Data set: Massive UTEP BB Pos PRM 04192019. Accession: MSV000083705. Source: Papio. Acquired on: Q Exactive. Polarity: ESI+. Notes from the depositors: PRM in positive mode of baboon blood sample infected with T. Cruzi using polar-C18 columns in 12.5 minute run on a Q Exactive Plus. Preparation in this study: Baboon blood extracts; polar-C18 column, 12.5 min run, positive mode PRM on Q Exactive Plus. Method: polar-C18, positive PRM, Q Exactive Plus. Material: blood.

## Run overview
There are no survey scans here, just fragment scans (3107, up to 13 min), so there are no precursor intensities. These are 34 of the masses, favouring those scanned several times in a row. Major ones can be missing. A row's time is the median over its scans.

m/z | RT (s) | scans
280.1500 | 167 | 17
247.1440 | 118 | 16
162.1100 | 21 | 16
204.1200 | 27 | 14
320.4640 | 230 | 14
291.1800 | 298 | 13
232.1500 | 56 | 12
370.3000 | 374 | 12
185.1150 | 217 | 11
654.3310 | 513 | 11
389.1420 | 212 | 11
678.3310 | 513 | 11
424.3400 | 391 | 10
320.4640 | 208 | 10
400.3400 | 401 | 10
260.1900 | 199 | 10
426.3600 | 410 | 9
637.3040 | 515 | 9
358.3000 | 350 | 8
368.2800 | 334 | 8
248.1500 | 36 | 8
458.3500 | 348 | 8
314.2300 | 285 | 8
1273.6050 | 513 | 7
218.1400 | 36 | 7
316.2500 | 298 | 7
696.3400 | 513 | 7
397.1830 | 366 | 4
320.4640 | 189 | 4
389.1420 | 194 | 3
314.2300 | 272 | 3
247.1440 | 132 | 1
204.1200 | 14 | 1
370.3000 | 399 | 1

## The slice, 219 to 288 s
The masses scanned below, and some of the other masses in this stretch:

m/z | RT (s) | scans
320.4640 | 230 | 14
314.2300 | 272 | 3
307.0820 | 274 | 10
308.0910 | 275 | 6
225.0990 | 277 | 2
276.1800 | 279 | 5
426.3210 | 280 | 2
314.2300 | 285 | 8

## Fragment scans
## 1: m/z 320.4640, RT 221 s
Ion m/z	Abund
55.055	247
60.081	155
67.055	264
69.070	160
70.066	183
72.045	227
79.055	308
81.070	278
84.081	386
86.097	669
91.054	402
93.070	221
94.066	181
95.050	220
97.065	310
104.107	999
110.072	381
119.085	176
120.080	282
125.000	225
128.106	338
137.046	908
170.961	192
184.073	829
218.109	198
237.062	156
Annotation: Low-mass fragments fit 104.107 C5H14NO+, 94.066 C6H8N+, 93.070 C7H9+, 91.054 C7H7+, 86.097 C5H12N+, 84.081 C5H10N+, 81.070 C6H9+, 79.055 C6H7+, 72.045 C3H6NO+, 70.066 C4H8N+, 69.070 C5H9+, 67.055 C5H7+, 60.081 C3H10N+, 55.055 C4H7+.

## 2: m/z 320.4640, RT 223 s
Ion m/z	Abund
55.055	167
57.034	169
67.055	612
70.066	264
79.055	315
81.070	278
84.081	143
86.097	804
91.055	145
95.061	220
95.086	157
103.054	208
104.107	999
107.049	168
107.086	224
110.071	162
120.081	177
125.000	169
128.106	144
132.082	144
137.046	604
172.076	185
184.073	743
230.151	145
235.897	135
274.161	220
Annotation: Low-mass fragments fit 107.086 C8H11+, 104.107 C5H14NO+, 103.054 C8H7+, 95.086 C7H11+, 95.061 C5H7N2+, 91.055 C7H7+, 86.097 C5H12N+, 84.081 C5H10N+, 81.070 C6H9+, 79.055 C6H7+, 70.066 C4H8N+, 67.055 C5H7+, 57.034 C3H5O+, 55.055 C4H7+.

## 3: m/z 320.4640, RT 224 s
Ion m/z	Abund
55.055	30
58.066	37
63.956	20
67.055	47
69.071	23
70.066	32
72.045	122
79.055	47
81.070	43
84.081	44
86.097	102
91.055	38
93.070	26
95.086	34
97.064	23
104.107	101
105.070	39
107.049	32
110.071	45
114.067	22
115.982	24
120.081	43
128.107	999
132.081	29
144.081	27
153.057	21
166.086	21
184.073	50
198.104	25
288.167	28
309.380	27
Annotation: Low-mass fragments fit 104.107 C5H14NO+, 86.097 C5H12N+, 72.045 C3H6NO+.

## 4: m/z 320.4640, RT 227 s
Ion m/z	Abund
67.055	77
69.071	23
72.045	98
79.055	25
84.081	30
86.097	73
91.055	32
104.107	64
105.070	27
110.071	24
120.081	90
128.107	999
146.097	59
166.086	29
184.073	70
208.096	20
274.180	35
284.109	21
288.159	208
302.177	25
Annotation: Low-mass fragments fit 104.107 C5H14NO+, 86.097 C5H12N+, 72.045 C3H6NO+, 67.055 C5H7+.

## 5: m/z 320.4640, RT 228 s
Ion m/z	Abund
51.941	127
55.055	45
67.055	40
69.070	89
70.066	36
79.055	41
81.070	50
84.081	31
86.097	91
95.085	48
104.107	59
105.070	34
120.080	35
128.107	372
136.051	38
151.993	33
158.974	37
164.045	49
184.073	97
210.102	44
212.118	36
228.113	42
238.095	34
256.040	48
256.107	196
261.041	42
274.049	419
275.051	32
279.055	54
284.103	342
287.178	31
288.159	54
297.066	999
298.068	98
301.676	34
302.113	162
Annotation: Low-mass fragments fit 104.107 C5H14NO+, 86.097 C5H12N+, 81.070 C6H9+, 69.070 C5H9+.

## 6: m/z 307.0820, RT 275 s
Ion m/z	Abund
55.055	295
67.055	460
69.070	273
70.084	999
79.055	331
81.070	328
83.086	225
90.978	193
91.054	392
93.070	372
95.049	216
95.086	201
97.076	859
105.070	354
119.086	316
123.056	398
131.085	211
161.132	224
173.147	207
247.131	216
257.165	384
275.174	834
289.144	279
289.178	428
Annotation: Best ion formula, uncertain: C16H11N4O3+. This spectrum alone may not be enough to confirm it.

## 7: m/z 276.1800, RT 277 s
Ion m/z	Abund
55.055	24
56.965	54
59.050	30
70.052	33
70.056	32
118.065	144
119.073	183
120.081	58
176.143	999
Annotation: Best ion formula, uncertain: C13H26NO5+. A better scan would help confirm this.
Fragment ions: 176.143 C12H18N+; 120.081 C8H10N+; 118.065 C8H8N+

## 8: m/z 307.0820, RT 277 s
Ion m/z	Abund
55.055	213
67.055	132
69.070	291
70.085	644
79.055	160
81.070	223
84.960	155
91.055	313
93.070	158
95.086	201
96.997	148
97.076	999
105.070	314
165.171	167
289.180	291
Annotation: Best ion formula, uncertain: C16H11N4O3+. This spectrum alone may not be enough to confirm it.

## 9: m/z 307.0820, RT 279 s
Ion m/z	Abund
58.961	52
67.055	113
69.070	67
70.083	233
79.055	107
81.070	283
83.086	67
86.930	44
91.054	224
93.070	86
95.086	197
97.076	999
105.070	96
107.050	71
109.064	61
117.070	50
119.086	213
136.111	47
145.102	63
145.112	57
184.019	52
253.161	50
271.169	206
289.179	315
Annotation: Best ion formula, uncertain: C16H11N4O3+. This spectrum alone may not be enough to confirm it.

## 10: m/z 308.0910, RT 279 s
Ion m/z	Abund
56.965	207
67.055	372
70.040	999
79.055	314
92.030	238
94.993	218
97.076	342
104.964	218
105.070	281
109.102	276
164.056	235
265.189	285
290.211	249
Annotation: Low-mass fragments fit 109.102 C8H13+, 97.076 C5H9N2+, 79.055 C6H7+, 67.055 C5H7+. Tentative formulas, best first: C10H18N3O6S+, score 0.11.

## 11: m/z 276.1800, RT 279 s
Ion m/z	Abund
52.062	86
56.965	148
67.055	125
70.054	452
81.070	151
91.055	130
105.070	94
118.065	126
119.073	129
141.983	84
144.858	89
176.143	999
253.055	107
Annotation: Best ion formula, uncertain: C13H26NO5+. A better scan would help confirm this.
Fragment ions: 176.143 C12H18N+; 118.065 C8H8N+; 105.070 C8H9+; 91.055 C7H7+; 81.070 C6H9+ (loss of C7H17NO5); 67.055 C5H7+

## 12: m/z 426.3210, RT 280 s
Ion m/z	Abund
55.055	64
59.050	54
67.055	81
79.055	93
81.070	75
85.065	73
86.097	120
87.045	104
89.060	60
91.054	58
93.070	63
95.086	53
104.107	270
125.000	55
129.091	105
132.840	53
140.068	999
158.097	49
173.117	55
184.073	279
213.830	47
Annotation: Best ion formula, uncertain: C24H44NO5+. A better scan would help confirm this.

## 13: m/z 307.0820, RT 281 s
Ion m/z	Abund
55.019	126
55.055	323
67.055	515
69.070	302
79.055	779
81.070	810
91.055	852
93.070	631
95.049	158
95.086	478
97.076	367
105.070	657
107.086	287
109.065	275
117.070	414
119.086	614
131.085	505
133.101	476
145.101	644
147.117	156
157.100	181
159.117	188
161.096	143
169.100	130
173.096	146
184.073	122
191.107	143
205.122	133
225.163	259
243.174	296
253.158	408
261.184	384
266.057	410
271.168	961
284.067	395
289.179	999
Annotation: Best ion formula, uncertain: C15H15O7+. This spectrum alone may not be enough to confirm it.
Fragment ions: 191.107 C12H15O2+ (loss of C3O5); 173.096 C12H13O+ (loss of C3H2O6); 161.096 C11H13O+ (loss of C4H2O6); 157.100 C12H13+ (loss of C3H2O7); 145.101 C11H13+ (loss of C4H2O7); 131.085 C10H11+ (loss of C5H4O7); 119.086 C9H11+ (loss of C6H4O7); 117.070 C9H9+ (loss of C6H6O7); 109.065 C7H9O+ (loss of C8H6O6); 107.086 C8H11+ (loss of C7H4O7); 105.070 C8H9+; 95.086 C7H11+; 95.049 C6H7O+; 93.070 C7H9+; 91.055 C7H7+; 81.070 C6H9+; 79.055 C6H7+; 69.070 C5H9+; 67.055 C5H7+; 55.055 C4H7+; 55.019 C3H3O+

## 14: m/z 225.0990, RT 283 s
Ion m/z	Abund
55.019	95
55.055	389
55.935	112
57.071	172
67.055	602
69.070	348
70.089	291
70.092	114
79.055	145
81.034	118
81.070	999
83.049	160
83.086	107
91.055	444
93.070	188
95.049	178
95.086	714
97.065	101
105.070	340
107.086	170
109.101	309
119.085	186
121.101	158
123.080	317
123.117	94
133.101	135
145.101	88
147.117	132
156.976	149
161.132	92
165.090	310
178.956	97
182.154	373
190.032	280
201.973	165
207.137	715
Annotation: Low-mass fragments fit 107.086 C8H11+, 95.086 C7H11+, 93.070 C7H9+, 91.055 C7H7+, 83.086 C6H11+, 81.070 C6H9+, 79.055 C6H7+, 69.070 C5H9+, 67.055 C5H7+, 57.071 C4H9+, 55.055 C4H7+, 55.019 C3H3O+.

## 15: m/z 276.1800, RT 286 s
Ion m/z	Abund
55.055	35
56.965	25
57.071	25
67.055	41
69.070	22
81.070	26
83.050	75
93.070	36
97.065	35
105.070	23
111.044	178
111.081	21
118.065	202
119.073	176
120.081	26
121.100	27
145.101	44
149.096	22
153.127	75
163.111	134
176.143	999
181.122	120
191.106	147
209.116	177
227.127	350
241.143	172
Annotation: Best ion formula, uncertain: C13H26NO5+. A better scan would help confirm this.
Fragment ions: 241.143 C13H21O4+ (loss of H2O + NH3); 227.127 C12H19O4+; 209.116 C12H17O3+; 191.106 C12H15O2+; 181.122 C11H17O2+; 176.143 C12H18N+; 163.111 C11H15O+; 153.127 C10H17O+ (loss of C3H9NO4); 145.101 C11H13+; 118.065 C8H8N+; 111.044 C6H7O2+; 83.050 C5H7O+ (loss of C8H19NO4); 67.055 C5H7+

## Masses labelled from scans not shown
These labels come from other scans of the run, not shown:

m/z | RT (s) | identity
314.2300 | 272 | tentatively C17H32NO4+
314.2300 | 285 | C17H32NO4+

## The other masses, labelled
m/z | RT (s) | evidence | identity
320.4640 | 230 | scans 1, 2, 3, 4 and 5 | unknown
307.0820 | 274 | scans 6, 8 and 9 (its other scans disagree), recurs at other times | tentatively C16H11N4O3+ (perhaps background, or a peak's tail)
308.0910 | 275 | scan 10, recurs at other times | unknown (perhaps background, or a peak's tail)
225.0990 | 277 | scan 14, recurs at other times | unknown (perhaps background, or a peak's tail)
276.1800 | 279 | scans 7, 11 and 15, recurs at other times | tentatively C13H26NO5+ (perhaps background, or a peak's tail)
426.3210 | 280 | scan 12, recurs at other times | tentatively C24H44NO5+ (perhaps background, or a peak's tail)